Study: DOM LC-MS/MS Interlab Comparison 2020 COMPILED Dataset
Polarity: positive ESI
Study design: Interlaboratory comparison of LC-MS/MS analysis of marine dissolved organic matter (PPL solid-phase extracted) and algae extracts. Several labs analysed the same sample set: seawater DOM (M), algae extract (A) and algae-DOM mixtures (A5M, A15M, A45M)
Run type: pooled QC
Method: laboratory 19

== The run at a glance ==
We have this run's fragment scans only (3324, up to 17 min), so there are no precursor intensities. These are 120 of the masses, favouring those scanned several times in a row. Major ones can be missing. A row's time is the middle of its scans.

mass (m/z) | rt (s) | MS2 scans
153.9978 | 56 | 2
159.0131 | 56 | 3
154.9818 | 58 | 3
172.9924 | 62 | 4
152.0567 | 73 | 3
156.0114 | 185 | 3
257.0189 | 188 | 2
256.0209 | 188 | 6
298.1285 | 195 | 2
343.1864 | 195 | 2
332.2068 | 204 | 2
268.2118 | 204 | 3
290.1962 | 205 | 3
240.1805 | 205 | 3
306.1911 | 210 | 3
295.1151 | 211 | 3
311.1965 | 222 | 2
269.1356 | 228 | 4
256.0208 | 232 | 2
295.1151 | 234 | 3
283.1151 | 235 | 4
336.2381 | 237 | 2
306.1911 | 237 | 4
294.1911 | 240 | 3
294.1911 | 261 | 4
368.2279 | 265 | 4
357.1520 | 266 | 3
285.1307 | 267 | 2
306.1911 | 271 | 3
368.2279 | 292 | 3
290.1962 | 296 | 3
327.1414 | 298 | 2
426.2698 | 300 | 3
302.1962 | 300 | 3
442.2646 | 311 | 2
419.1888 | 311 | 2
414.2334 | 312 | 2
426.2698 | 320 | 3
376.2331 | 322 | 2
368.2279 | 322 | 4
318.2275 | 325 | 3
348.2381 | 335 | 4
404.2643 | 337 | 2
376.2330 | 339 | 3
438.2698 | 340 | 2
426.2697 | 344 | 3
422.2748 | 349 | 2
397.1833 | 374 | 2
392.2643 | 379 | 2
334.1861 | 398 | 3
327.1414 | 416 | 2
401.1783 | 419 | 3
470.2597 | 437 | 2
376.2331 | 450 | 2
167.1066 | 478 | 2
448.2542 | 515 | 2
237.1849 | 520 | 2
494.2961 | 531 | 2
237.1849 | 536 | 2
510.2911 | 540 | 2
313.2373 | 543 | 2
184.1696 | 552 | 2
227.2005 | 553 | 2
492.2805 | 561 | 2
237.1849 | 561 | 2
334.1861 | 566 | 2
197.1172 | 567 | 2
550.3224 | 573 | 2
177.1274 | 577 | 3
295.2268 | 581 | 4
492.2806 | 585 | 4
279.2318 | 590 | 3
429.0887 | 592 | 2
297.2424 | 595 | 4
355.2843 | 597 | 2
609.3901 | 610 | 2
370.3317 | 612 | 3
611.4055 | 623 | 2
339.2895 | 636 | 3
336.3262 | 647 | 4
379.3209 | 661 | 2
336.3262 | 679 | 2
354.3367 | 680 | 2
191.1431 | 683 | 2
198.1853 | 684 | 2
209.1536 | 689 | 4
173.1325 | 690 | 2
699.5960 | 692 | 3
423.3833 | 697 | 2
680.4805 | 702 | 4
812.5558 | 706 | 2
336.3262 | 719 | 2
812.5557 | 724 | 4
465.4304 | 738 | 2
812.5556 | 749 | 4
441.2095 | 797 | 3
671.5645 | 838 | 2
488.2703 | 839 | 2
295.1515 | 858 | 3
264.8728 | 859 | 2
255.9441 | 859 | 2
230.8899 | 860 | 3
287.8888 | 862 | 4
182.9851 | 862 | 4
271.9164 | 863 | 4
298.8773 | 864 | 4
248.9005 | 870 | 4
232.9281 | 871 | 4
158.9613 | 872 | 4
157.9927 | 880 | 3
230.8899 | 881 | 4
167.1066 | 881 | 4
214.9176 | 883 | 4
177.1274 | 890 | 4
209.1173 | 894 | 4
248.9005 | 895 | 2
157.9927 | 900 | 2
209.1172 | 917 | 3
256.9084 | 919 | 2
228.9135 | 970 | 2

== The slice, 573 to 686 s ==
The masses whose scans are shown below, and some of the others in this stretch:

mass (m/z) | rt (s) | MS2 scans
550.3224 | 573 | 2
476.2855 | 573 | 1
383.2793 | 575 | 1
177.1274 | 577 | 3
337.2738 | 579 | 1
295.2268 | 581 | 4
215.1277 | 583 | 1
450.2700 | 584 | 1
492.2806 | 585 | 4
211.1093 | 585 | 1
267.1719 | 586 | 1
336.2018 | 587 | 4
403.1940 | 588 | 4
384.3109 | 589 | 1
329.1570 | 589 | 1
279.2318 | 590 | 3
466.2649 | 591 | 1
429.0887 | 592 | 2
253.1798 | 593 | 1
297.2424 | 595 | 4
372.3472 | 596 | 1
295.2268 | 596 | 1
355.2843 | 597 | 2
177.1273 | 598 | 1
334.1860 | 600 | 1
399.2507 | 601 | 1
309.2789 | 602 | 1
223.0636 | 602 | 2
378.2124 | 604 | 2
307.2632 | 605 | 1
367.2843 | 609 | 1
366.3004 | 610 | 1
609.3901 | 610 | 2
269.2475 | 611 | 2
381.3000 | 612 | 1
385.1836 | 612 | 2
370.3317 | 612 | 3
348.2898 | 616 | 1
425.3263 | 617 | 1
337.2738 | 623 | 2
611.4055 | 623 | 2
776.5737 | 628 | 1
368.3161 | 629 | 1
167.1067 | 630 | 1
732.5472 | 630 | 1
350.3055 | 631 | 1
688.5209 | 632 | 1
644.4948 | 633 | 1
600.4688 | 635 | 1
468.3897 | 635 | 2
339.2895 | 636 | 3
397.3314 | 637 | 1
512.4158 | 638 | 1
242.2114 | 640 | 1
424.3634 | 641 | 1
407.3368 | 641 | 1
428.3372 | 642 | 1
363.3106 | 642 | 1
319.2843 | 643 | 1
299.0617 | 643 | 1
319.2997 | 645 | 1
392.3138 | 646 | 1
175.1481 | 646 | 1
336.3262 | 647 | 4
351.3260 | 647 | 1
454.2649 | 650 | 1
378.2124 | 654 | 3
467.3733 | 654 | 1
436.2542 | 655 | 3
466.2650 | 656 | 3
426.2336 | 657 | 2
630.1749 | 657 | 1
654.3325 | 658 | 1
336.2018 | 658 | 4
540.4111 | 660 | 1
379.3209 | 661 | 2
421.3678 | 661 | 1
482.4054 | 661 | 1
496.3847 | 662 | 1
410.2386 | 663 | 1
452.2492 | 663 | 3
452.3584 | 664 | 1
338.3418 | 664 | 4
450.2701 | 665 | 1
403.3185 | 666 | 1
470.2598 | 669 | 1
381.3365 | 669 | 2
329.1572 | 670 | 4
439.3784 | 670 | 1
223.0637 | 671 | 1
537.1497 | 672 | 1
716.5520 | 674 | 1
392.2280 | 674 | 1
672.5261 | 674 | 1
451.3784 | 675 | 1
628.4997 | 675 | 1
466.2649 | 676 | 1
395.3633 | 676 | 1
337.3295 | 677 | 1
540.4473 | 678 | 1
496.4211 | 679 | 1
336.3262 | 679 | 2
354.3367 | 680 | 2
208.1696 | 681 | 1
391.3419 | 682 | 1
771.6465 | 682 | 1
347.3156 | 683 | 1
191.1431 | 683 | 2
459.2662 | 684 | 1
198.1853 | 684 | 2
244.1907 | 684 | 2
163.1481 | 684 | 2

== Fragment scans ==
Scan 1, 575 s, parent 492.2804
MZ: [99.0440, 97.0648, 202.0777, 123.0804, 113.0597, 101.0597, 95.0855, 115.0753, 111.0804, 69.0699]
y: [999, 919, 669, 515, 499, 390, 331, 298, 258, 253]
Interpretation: Small ions: 115.0753 C6H11O2+, 113.0597 C6H9O2+, 111.0804 C7H11O+, 101.0597 C5H9O2+, 99.0440 C5H7O2+, 97.0648 C6H9O+, 95.0855 C7H11+, 69.0699 C5H9+.

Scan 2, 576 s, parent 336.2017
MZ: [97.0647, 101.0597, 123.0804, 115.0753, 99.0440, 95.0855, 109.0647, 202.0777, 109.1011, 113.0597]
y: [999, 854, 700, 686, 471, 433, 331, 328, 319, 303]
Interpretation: Likely formula C15H26O7 ([M+NH4]+, ion C15H30NO7+). (p = 0.87).
Peak assignments: 115.0753 C6H11O2+; 113.0597 C6H9O2+; 109.1011 C8H13+; 109.0647 C7H9O+; 101.0597 C5H9O2+; 99.0440 C5H7O2+; 97.0647 C6H9O+; 95.0855 C7H11+

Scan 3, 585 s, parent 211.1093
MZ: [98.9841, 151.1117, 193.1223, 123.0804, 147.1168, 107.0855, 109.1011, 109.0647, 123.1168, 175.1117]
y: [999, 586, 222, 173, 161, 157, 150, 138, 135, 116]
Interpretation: Likely formula C8H19O4P ([M+H]+, ion C8H20O4P+). (p = 0.71).
Peak assignments: 109.1011 C8H13+; 109.0647 C7H9O+; 107.0855 C8H11+; 98.9841 H4O4P+
Chance of each structure for C8H19O4P [M+H]+: Di-n-butyl phosphate, CCCCOP(=O)(O)OCCCC 8%; 2-Ethylhexyl dihydrogen phosphate, CCCCC(CC)COP(=O)(O)O 5%; Octyl dihydrogen phosphate, CCCCCCCCOP(=O)(O)O 4%; not listed 83%

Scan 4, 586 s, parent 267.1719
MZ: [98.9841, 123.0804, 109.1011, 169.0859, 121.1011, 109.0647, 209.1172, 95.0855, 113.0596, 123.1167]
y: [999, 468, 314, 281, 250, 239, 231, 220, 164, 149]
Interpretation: Tentatively Tributyl phosphate, CCCCOP(=O)(OCCCC)OCCCC (C12H27O4P, [M+H]+). A better scan would help confirm this. (p = 0.59).
Peak assignments: 109.1011 C8H13+; 109.0647 C7H9O+; 98.9841 H4O4P+; 95.0855 C7H11+
Chance of each structure for C12H27O4P [M+H]+: Tributyl phosphate, CCCCOP(=O)(OCCCC)OCCCC 59%; Triisobutyl phosphate, CC(C)COP(=O)(OCC(C)C)OCC(C)C 5%; not listed 36%

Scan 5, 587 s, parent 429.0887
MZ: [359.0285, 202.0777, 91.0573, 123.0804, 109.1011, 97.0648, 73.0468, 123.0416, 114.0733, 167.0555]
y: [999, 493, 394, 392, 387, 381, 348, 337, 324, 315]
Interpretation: Small ions: 109.1011 C8H13+, 97.0648 C6H9O+.

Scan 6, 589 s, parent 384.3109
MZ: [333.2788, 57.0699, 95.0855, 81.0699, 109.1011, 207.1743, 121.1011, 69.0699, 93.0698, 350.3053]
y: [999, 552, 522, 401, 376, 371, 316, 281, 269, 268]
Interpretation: Likely formula C22H38O4 ([M+NH4]+, ion C22H42NO4+). (p = 0.72).
Peak assignments: 207.1743 C14H23O+; 109.1011 C8H13+; 95.0855 C7H11+; 93.0698 C7H9+; 81.0699 C6H9+; 69.0699 C5H9+; 57.0699 C4H9+

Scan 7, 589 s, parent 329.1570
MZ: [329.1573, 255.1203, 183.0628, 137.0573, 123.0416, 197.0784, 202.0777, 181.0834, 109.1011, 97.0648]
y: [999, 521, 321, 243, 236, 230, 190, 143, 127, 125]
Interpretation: Likely formula C14H26O7 ([M+Na]+, ion C14H26NaO7+). (p = 0.78).
Peak assignments: 329.1573 C14H26NaO7+ precursor; 255.1203 C11H20NaO5+ loss of C3H6O2; 197.0784 C8H14NaO4+; 183.0628 C7H12NaO4+; 181.0834 C8H14NaO3+; 137.0573 C6H10NaO2+; 109.1011 C8H13+; 97.0648 C6H9O+

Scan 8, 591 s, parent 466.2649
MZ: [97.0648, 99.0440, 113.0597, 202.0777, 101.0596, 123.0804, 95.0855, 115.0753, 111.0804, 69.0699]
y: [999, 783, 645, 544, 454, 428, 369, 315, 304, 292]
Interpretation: Likely formula C21H36O10 ([M+NH4]+, ion C21H40NO10+). (p = 0.89).
Peak assignments: 115.0753 C6H11O2+; 113.0597 C6H9O2+; 111.0804 C7H11O+; 101.0596 C5H9O2+; 99.0440 C5H7O2+; 97.0648 C6H9O+; 95.0855 C7H11+; 69.0699 C5H9+

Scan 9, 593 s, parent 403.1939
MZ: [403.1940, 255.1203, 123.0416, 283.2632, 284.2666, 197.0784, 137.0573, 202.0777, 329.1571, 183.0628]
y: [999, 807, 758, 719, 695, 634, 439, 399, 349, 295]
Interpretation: Tentative composition C17H32NaO9+. (p = 0.64).
Peak assignments: 403.1940 C17H32NaO9+ precursor; 329.1571 C14H26NaO7+ loss of C3H6O2; 255.1203 C11H20NaO5+; 197.0784 C8H14NaO4+; 183.0628 C7H12NaO4+; 137.0573 C6H10NaO2+

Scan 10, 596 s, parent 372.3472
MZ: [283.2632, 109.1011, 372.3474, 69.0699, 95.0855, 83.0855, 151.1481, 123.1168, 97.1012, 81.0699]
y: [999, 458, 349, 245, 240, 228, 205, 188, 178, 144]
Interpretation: Likely formula C22H42O3 ([M+NH4]+, ion C22H46NO3+). (p = 0.79).
Peak assignments: 372.3474 C22H46NO3+ precursor; 283.2632 C18H35O2+ loss of C4H11NO; 151.1481 C11H19+; 109.1011 C8H13+; 97.1012 C7H13+; 95.0855 C7H11+; 83.0855 C6H11+; 81.0699 C6H9+; 69.0699 C5H9+

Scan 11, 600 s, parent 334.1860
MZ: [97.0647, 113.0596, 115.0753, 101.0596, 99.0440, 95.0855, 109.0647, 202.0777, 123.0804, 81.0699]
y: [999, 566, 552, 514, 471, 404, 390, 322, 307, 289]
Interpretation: Likely formula C15H24O7 ([M+NH4]+, ion C15H28NO7+). (p = 0.89).
Peak assignments: 115.0753 C6H11O2+; 113.0596 C6H9O2+; 109.0647 C7H9O+; 101.0596 C5H9O2+; 99.0440 C5H7O2+; 97.0647 C6H9O+; 95.0855 C7H11+; 81.0699 C6H9+

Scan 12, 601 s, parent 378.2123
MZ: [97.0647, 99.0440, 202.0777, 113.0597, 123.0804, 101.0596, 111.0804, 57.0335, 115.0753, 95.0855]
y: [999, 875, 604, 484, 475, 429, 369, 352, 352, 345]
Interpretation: Likely formula C17H28O8 ([M+NH4]+, ion C17H32NO8+). (p = 0.86).
Peak assignments: 115.0753 C6H11O2+; 113.0597 C6H9O2+; 111.0804 C7H11O+; 101.0596 C5H9O2+; 99.0440 C5H7O2+; 97.0647 C6H9O+; 95.0855 C7H11+; 57.0335 C3H5O+
Chance of each structure for C17H28O8 [M+NH4]+: C(OCC(COCC1CO1)(COCC1CO1)COCC1CO1)C1CO1 13%; not listed 87%

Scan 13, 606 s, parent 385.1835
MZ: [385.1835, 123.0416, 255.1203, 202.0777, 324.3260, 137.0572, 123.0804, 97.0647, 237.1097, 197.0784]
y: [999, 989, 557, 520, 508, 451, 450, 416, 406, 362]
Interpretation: Tentative composition C17H30NaO8+. (p = 0.62).
Peak assignments: 385.1835 C17H30NaO8+ precursor; 255.1203 C11H20NaO5+; 237.1097 C11H18NaO4+; 197.0784 C8H14NaO4+; 137.0572 C6H10NaO2+; 97.0647 C6H9O+

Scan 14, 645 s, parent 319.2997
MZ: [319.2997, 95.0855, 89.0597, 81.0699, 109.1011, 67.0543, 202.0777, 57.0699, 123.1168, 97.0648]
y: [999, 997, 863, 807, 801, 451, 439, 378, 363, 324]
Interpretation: Tentative composition C22H39O+. (p = 0.82).
Peak assignments: 319.2997 C22H39O+ precursor; 109.1011 C8H13+; 97.0648 C6H9O+; 95.0855 C7H11+; 81.0699 C6H9+; 67.0543 C5H7+; 57.0699 C4H9+

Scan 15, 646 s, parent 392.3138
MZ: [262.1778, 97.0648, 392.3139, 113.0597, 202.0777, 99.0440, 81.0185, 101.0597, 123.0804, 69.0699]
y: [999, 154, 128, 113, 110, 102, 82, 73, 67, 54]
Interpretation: Small ions: 113.0597 C6H9O2+, 101.0597 C5H9O2+, 99.0440 C5H7O2+, 97.0648 C6H9O+, 69.0699 C5H9+. Candidate ion formulas, none certain: C22H43NNaO3+ 0.09.

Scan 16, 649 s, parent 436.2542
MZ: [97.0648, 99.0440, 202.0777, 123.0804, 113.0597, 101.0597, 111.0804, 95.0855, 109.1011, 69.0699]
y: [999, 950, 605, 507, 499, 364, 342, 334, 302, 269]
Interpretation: Likely formula C20H34O9 ([M+NH4]+, ion C20H38NO9+). (p = 0.84).
Peak assignments: 113.0597 C6H9O2+; 111.0804 C7H11O+; 109.1011 C8H13+; 101.0597 C5H9O2+; 99.0440 C5H7O2+; 97.0648 C6H9O+; 95.0855 C7H11+; 69.0699 C5H9+

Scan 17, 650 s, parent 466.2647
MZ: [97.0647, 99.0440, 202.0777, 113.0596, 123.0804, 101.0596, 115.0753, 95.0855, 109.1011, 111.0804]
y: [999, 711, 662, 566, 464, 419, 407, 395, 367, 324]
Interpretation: Likely formula C21H36O10 ([M+NH4]+, ion C21H40NO10+). (p = 0.89).
Peak assignments: 115.0753 C6H11O2+; 113.0596 C6H9O2+; 111.0804 C7H11O+; 109.1011 C8H13+; 101.0596 C5H9O2+; 99.0440 C5H7O2+; 97.0647 C6H9O+; 95.0855 C7H11+

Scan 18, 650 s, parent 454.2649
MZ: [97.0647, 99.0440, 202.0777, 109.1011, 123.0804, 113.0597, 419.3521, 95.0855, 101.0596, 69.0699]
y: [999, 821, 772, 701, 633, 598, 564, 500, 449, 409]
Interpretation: Likely formula C20H36O10 ([M+NH4]+, ion C20H40NO10+). (p = 0.83).
Peak assignments: 113.0597 C6H9O2+; 109.1011 C8H13+; 101.0596 C5H9O2+; 99.0440 C5H7O2+; 97.0647 C6H9O+; 95.0855 C7H11+; 69.0699 C5H9+

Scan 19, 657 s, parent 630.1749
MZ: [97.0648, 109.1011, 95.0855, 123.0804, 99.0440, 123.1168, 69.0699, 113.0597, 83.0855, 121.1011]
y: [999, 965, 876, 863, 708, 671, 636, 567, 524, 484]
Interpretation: Likely siloxane background ion. A better scan would help confirm this. (p = 0.89)

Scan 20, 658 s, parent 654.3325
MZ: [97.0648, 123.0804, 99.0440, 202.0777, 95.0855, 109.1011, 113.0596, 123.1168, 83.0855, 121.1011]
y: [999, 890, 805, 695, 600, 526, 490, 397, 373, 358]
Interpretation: Tentative composition C33H54NO8P2+. A better scan would help confirm this. (p = 0.76).
Peak assignments: 113.0596 C6H9O2+; 109.1011 C8H13+; 99.0440 C5H7O2+; 97.0648 C6H9O+; 95.0855 C7H11+; 83.0855 C6H11+

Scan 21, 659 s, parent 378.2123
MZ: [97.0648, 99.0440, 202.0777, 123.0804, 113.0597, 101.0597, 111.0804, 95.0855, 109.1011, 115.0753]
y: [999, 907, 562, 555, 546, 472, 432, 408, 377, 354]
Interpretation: Tentative composition C17H32NO8+. (p = 0.82).
Peak assignments: 115.0753 C6H11O2+; 113.0597 C6H9O2+; 111.0804 C7H11O+; 109.1011 C8H13+; 101.0597 C5H9O2+; 99.0440 C5H7O2+; 97.0648 C6H9O+; 95.0855 C7H11+

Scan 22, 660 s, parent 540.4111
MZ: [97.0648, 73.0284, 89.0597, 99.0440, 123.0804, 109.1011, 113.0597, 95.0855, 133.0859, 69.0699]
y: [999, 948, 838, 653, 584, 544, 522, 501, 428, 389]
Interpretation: Likely formula C27H54O9 ([M+NH4]+, ion C27H58NO9+). A better scan would help confirm this. (p = 0.85).
Peak assignments: 133.0859 C6H13O3+; 113.0597 C6H9O2+; 109.1011 C8H13+; 99.0440 C5H7O2+; 97.0648 C6H9O+; 95.0855 C7H11+; 89.0597 C4H9O2+; 73.0284 C3H5O2+; 69.0699 C5H9+
Chance of each structure for C27H54O9 [M+NH4]+: CCCCCCCCCCCCCOCCOCCOCCOCCOCCOCCOCC(=O)O 22%; not listed 78%

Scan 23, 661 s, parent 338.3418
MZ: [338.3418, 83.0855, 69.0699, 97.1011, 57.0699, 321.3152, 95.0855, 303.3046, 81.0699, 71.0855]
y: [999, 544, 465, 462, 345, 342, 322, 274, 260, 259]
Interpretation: Likely formula C22H43NO ([M+H]+, ion C22H44NO+). (p = 0.95). Class: Fatty Acyls.
Peak assignments: 338.3418 C22H44NO+ precursor; 321.3152 C22H41O+ loss of NH3; 303.3046 C22H39+ loss of H2O + NH3; 97.1011 C7H13+; 95.0855 C7H11+; 83.0855 C6H11+; 81.0699 C6H9+; 71.0855 C5H11+; 69.0699 C5H9+; 57.0699 C4H9+

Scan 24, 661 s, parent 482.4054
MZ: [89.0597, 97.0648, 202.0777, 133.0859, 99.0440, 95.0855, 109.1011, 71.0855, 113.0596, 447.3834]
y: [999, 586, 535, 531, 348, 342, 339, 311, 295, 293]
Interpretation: Likely formula C25H52O7 ([M+NH4]+, ion C25H56NO7+). A better scan would help confirm this. (p = 0.82).
Peak assignments: 113.0596 C6H9O2+; 109.1011 C8H13+; 99.0440 C5H7O2+; 97.0648 C6H9O+; 95.0855 C7H11+; 71.0855 C5H11+
Chance of each structure for C25H52O7 [M+NH4]+: CCCCCCCCCCCCCOCCOCCOCCOCCOCCOCCO 22%; CCCCCCCCCCCC(C)OCCOCCOCCOCCOCCOCCO (in silico) 6%; not listed 72%

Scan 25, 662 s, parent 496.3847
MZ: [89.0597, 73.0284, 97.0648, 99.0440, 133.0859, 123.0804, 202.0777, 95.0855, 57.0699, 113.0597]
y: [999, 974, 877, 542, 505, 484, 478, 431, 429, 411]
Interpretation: Likely formula C25H50O8 ([M+NH4]+, ion C25H54NO8+). A better scan would help confirm this. (p = 0.87).
Peak assignments: 133.0859 C6H13O3+; 113.0597 C6H9O2+; 99.0440 C5H7O2+; 97.0648 C6H9O+; 95.0855 C7H11+; 89.0597 C4H9O2+; 73.0284 C3H5O2+; 57.0699 C4H9+
Chance of each structure for C25H50O8 [M+NH4]+: CCCCCCCCCCCCOCCOCCOCCOCCOCCOCCOC=O (in silico) 15%; not listed 85%

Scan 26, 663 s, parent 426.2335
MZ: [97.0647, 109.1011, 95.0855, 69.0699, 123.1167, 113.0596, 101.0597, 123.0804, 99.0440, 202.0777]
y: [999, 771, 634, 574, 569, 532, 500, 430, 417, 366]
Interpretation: Likely formula C18H32O10 ([M+NH4]+, ion C18H36NO10+). (p = 0.74).
Peak assignments: 113.0596 C6H9O2+; 109.1011 C8H13+; 101.0597 C5H9O2+; 99.0440 C5H7O2+; 97.0647 C6H9O+; 95.0855 C7H11+; 69.0699 C5H9+

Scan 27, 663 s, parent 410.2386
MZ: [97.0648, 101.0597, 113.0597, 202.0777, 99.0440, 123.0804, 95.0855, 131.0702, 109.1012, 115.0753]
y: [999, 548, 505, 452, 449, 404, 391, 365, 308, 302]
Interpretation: Likely formula C18H32O9 ([M+NH4]+, ion C18H36NO9+). (p = 0.90).
Peak assignments: 131.0702 C6H11O3+; 115.0753 C6H11O2+; 113.0597 C6H9O2+; 109.1012 C8H13+; 101.0597 C5H9O2+; 99.0440 C5H7O2+; 97.0648 C6H9O+; 95.0855 C7H11+

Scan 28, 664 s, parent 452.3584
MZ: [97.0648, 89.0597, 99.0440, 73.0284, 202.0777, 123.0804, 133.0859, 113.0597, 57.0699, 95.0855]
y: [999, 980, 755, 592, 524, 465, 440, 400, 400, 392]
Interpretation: Likely formula C23H46O7 ([M+NH4]+, ion C23H50NO7+). (p = 0.81). Class: Carboxylic acids and derivatives. A better scan would help confirm this.
Peak assignments: 133.0859 C6H13O3+; 113.0597 C6H9O2+; 99.0440 C5H7O2+; 97.0648 C6H9O+; 95.0855 C7H11+; 89.0597 C4H9O2+; 73.0284 C3H5O2+; 57.0699 C4H9+
Chance of each structure for C23H46O7 [M+NH4]+: CCCCCCCCCCCCOCCOCCOCCOCCOCCOC=O (in silico) 7%; C=CCCCCCCCCCOCCOCCOCCOCCOCCOCCO 6%; not listed 87%

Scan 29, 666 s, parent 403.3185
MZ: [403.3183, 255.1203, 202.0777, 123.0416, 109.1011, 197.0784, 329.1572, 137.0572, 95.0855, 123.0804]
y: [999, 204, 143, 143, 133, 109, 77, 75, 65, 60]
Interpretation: Likely formula C24H44O3 ([M+Na]+, ion C24H44NaO3+). Another ion of the same compound would help confirm this. (p = 0.77).
Peak assignments: 403.3183 C24H44NaO3+ precursor; 137.0572 C6H10NaO2+; 109.1011 C8H13+; 95.0855 C7H11+

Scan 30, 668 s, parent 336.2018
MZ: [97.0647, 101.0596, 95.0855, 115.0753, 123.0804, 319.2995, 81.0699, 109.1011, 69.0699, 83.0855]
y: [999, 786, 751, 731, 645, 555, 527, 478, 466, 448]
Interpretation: Likely formula C15H26O7 ([M+NH4]+, ion C15H30NO7+). (p = 0.80).
Peak assignments: 115.0753 C6H11O2+; 109.1011 C8H13+; 101.0596 C5H9O2+; 97.0647 C6H9O+; 95.0855 C7H11+; 83.0855 C6H11+; 81.0699 C6H9+; 69.0699 C5H9+

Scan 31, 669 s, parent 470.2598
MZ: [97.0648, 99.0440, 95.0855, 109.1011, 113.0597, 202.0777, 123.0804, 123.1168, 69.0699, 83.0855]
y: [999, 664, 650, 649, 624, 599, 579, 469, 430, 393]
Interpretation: Likely formula C20H36O11 ([M+NH4]+, ion C20H40NO11+). (p = 0.86).
Peak assignments: 113.0597 C6H9O2+; 109.1011 C8H13+; 99.0440 C5H7O2+; 97.0648 C6H9O+; 95.0855 C7H11+; 83.0855 C6H11+; 69.0699 C5H9+

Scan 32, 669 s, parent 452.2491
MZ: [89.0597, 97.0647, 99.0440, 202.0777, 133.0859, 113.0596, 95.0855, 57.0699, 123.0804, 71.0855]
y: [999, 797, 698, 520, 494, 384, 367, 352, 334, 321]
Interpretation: Tentative composition C20H38NO10+. Another ion of the same compound would help confirm this. (p = 0.83).
Peak assignments: 133.0859 C6H13O3+; 113.0596 C6H9O2+; 99.0440 C5H7O2+; 97.0647 C6H9O+; 95.0855 C7H11+; 89.0597 C4H9O2+; 71.0855 C5H11+; 57.0699 C4H9+

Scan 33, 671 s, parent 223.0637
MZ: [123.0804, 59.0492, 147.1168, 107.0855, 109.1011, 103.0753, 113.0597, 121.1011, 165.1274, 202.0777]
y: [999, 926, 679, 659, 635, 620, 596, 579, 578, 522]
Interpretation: Small ions: 113.0597 C6H9O2+, 107.0855 C8H11+, 103.0753 C5H11O2+, 59.0492 C3H7O+.

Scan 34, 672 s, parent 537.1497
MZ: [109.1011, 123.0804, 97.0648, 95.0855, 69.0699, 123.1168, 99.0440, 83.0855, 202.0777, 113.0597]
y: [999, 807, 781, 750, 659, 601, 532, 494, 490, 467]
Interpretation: Likely siloxane background ion. A better scan would help confirm this. (p = 0.93)

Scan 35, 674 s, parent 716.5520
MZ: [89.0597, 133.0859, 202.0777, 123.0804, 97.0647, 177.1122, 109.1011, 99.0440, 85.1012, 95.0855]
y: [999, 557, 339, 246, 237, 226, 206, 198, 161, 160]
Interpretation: Likely formula C36H74O12 ([M+NH4]+, ion C36H78NO12+). (p = 0.75).
Peak assignments: 177.1122 C8H17O4+; 133.0859 C6H13O3+; 109.1011 C8H13+; 99.0440 C5H7O2+; 97.0647 C6H9O+; 95.0855 C7H11+; 89.0597 C4H9O2+; 85.1012 C6H13+
Chance of each structure for C36H74O12 [M+NH4]+: CCCCCCCCCCCCCCOCCOCCOCCOCCOCCOCCOCCOCCOCCOCCOCCO 14%; not listed 86%

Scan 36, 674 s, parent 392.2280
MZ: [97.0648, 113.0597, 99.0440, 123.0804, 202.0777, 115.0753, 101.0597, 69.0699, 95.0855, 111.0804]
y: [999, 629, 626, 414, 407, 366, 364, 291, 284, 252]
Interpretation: Tentative composition C18H34NO8+. (p = 0.79).
Peak assignments: 115.0753 C6H11O2+; 113.0597 C6H9O2+; 111.0804 C7H11O+; 101.0597 C5H9O2+; 99.0440 C5H7O2+; 97.0648 C6H9O+; 95.0855 C7H11+; 69.0699 C5H9+

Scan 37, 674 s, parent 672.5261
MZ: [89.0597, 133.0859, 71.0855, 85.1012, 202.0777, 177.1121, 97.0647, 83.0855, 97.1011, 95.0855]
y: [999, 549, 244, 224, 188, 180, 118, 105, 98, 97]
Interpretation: Likely formula C34H70O11 ([M+NH4]+, ion C34H74NO11+). (p = 0.75).
Peak assignments: 177.1121 C8H17O4+; 133.0859 C6H13O3+; 97.1011 C7H13+; 97.0647 C6H9O+; 95.0855 C7H11+; 89.0597 C4H9O2+; 85.1012 C6H13+; 83.0855 C6H11+; 71.0855 C5H11+
Chance of each structure for C34H70O11 [M+NH4]+: CCCCCCCCCCCCCCOCCOCCOCCOCCOCCOCCOCCOCCOCCOCCO 38%; CCCCCCCCOCCOCCOCCOCCOCCOCCOCCOCCOCCOCCOCCCCCC 12%; CCCCCCCOCCOCCOCCOCCOCCOCCOCCOCCOCCOCCOCCCCCCC 4%; not listed 46%

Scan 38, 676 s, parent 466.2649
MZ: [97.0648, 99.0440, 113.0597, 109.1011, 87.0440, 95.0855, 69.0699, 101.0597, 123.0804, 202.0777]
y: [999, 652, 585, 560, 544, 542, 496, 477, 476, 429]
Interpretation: Likely formula C21H36O10 ([M+NH4]+, ion C21H40NO10+). (p = 0.76).
Peak assignments: 113.0597 C6H9O2+; 109.1011 C8H13+; 101.0597 C5H9O2+; 99.0440 C5H7O2+; 97.0648 C6H9O+; 95.0855 C7H11+; 87.0440 C4H7O2+; 69.0699 C5H9+

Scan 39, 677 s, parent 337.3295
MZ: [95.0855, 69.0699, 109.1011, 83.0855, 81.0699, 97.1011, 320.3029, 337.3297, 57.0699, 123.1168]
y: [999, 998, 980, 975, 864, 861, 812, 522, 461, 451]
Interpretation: Tentative composition C22H42NO+. What was isolated is the M+1 isotope of that ion. (p = 0.69)

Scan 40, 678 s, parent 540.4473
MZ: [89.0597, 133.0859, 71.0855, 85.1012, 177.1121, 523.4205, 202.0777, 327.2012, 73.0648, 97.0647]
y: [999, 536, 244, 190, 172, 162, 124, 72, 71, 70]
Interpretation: Tentatively CCCCCCCCCCCCCCOCCOCCOCCOCCOCCOCCOCCO or a related isomer (C28H58O8, [M+NH4]+). (p = 0.51). Class: Organooxygen compounds.
Peak assignments: 523.4205 C28H59O8+ loss of NH3; 327.2012 C14H31O8+; 97.0647 C6H9O+; 85.1012 C6H13+; 73.0648 C4H9O+; 71.0855 C5H11+

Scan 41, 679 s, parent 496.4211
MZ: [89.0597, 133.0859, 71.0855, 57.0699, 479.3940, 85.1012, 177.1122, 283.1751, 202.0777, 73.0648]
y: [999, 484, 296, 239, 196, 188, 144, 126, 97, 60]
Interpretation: Tentatively 3,6,9,12,15,18-Hexaoxadotriacontan-1-ol, CCCCCCCCCCCCCCOCCOCCOCCOCCOCCOCCO or a related isomer (C26H54O7, [M+NH4]+). (p = 0.57).
Peak assignments: 479.3940 C26H55O7+ loss of NH3; 283.1751 C12H27O7+; 85.1012 C6H13+; 73.0648 C4H9O+; 71.0855 C5H11+; 57.0699 C4H9+

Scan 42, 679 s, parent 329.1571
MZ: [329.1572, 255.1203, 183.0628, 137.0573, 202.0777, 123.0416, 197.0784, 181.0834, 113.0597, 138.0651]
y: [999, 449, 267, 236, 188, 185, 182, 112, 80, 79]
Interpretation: Likely formula C14H26O7 ([M+Na]+, ion C14H26NaO7+). (p = 0.81).
Peak assignments: 329.1572 C14H26NaO7+ precursor; 255.1203 C11H20NaO5+ loss of C3H6O2; 197.0784 C8H14NaO4+; 183.0628 C7H12NaO4+; 181.0834 C8H14NaO3+; 137.0573 C6H10NaO2+; 113.0597 C6H9O2+

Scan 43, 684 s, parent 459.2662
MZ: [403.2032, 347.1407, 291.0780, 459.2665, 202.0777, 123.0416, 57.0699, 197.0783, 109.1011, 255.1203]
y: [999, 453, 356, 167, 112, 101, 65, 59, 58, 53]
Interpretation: Tentative composition C27H40O4P+. (p = 0.54).
Peak assignments: 459.2665 C27H40O4P+ precursor; 403.2032 C23H32O4P+ loss of C4H8; 347.1407 C19H24O4P+; 291.0780 C15H16O4P+; 109.1011 C8H13+; 57.0699 C4H9+

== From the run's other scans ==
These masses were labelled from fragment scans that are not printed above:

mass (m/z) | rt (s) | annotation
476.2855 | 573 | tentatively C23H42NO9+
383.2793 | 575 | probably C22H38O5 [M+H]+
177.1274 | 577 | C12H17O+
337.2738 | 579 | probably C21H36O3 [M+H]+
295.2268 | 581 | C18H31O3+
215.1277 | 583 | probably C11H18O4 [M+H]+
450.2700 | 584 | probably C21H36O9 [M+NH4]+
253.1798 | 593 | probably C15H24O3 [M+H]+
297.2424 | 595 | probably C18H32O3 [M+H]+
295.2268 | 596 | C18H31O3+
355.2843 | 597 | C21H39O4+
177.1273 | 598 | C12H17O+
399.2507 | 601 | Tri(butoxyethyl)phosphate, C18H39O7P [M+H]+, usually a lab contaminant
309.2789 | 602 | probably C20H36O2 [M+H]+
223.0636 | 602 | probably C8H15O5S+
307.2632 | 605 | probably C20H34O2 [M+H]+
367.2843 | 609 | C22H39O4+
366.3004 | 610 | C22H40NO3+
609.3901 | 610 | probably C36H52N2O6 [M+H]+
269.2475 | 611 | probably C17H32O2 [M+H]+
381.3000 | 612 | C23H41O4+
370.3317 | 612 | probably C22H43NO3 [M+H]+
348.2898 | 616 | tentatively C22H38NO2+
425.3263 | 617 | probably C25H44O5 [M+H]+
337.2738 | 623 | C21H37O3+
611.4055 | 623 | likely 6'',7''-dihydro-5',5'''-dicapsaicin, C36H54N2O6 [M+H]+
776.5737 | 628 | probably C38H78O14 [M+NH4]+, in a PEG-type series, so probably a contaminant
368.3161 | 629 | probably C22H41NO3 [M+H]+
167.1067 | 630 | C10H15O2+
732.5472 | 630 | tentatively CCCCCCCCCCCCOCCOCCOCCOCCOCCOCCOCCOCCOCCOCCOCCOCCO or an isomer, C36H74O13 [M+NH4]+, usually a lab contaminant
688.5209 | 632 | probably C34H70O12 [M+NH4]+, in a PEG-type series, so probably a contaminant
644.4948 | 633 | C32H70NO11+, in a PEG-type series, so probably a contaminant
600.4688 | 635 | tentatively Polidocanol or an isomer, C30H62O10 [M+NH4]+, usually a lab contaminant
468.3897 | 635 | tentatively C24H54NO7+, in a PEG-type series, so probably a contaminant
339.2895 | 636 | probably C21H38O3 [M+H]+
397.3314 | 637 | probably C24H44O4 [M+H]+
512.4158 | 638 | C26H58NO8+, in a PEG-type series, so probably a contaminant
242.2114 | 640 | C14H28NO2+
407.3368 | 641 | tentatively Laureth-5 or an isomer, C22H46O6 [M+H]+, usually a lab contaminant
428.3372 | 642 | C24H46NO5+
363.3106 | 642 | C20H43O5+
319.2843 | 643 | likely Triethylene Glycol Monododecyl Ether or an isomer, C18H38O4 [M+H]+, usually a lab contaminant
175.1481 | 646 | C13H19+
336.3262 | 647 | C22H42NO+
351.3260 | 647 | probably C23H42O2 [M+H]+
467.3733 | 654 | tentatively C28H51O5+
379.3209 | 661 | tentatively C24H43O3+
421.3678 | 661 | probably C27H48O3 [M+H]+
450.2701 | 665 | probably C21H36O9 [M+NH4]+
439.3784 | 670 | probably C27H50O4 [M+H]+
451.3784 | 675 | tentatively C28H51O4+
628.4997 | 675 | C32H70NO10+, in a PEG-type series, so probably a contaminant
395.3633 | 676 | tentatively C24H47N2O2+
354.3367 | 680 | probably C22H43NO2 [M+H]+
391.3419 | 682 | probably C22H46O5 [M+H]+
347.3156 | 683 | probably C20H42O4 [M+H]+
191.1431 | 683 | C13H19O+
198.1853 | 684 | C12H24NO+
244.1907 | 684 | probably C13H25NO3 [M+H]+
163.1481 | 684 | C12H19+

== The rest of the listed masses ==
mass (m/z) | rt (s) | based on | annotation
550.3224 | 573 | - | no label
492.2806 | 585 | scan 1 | no label
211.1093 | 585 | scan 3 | probably C8H19O4P [M+H]+
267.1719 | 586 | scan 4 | tentatively Tributyl phosphate, C12H27O4P [M+H]+, usually a lab contaminant
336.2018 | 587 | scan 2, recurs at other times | probably C15H26O7 [M+NH4]+ (perhaps background, or a peak's tail)
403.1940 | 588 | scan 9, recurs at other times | tentatively C17H32NaO9+ (perhaps background, or a peak's tail)
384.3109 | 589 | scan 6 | probably C22H38O4 [M+NH4]+
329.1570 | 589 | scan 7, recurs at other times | probably C14H26O7 [M+Na]+ (perhaps background, or a peak's tail)
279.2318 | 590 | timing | probably [M+H-H2O]+ of the molecule that gives 297.2424 (C18H32O3)
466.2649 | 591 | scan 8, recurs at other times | probably C21H36O10 [M+NH4]+ (perhaps background, or a peak's tail)
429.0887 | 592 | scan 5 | no label
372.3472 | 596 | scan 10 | probably C22H42O3 [M+NH4]+
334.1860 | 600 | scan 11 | probably C15H24O7 [M+NH4]+
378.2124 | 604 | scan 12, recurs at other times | probably C17H28O8 [M+NH4]+ (perhaps background, or a peak's tail)
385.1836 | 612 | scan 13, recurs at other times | tentatively C17H30NaO8+ (perhaps background, or a peak's tail)
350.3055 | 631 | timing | probably [M+H-H2O]+ of the molecule that gives 368.3161 (C22H41NO3)
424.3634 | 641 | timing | probably [M+NH4]+ of the molecule that gives 407.3368 (tentatively Laureth-5 or an isomer), usually a lab contaminant
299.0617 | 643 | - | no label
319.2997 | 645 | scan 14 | tentatively C22H39O+
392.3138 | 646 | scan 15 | no label
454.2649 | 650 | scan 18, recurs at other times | probably C20H36O10 [M+NH4]+ (perhaps background, or a peak's tail)
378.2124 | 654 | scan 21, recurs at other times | tentatively C17H32NO8+ (perhaps background, or a peak's tail)
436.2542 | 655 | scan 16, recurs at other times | probably C20H34O9 [M+NH4]+ (perhaps background, or a peak's tail)
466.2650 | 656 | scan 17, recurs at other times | probably C21H36O10 [M+NH4]+ (perhaps background, or a peak's tail)
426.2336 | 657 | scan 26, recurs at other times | probably C18H32O10 [M+NH4]+ (perhaps background, or a peak's tail)
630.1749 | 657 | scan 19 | probably a siloxane background ion
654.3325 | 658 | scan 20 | tentatively C33H54NO8P2+
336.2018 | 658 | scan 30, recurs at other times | probably C15H26O7 [M+NH4]+ (perhaps background, or a peak's tail)
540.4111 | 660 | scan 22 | probably C27H54O9 [M+NH4]+
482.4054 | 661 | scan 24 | probably C25H52O7 [M+NH4]+
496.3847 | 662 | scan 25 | probably C25H50O8 [M+NH4]+
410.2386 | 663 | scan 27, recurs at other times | probably C18H32O9 [M+NH4]+ (perhaps background, or a peak's tail)
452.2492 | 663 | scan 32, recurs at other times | tentatively C20H38NO10+ (perhaps background, or a peak's tail)
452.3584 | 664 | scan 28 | probably C23H46O7 [M+NH4]+
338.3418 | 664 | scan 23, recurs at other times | probably C22H43NO [M+H]+ (perhaps background, or a peak's tail)
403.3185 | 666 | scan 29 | probably C24H44O3 [M+Na]+
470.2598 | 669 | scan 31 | probably C20H36O11 [M+NH4]+
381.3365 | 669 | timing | probably [M+H]+ of the molecule that gives 403.3185 (C24H44O3)
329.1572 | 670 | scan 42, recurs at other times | probably C14H26O7 [M+Na]+ (perhaps background, or a peak's tail)
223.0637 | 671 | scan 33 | no label
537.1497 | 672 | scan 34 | probably a siloxane background ion
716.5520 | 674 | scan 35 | probably C36H74O12 [M+NH4]+, in a PEG-type series, so probably a contaminant
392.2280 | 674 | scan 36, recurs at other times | tentatively C18H34NO8+ (perhaps background, or a peak's tail)
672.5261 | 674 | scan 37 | probably C34H70O11 [M+NH4]+, in a PEG-type series, so probably a contaminant
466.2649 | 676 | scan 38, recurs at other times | probably C21H36O10 [M+NH4]+ (perhaps background, or a peak's tail)
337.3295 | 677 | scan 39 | perhaps an isotope peak of C22H42NO+
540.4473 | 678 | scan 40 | tentatively CCCCCCCCCCCCCCOCCOCCOCCOCCOCCOCCOCCO or an isomer, C28H58O8 [M+NH4]+, usually a lab contaminant
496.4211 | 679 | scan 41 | tentatively 3,6,9,12,15,18-Hexaoxadotriacontan-1-ol or an isomer, C26H54O7 [M+NH4]+, usually a lab contaminant
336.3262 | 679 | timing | probably [M+H-H2O]+ of the molecule that gives 354.3367 (C22H43NO2)
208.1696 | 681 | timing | probably [M+H-2H2O]+ of the molecule that gives 244.1907 (C13H25NO3)
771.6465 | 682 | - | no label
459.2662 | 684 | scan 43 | tentatively C27H40O4P+

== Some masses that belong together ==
- At 595 s, 2 masses probably come from one molecule, C18H32O3: 297.2424 [M+H]+ and 279.2318 [M+H-H2O]+.
- At 629 s, 2 masses probably come from one molecule, C22H41NO3: 368.3161 [M+H]+ and 350.3055 [M+H-H2O]+.
- At 641 s, 2 masses probably come from one molecule, tentatively Laureth-5 or an isomer (C22H46O6), usually a lab contaminant: 407.3368 [M+H]+ and 424.3634 [M+NH4]+.
- At 666 s, 2 masses probably come from one molecule, C24H44O3: 403.3185 [M+Na]+ and 381.3365 [M+H]+.
- At 680 s, 2 masses probably come from one molecule, C22H43NO2: 354.3367 [M+H]+ and 336.3262 [M+H-H2O]+.
- At 684 s, 2 masses probably come from one molecule, C13H25NO3: 244.1907 [M+H]+ and 208.1696 [M+H-2H2O]+.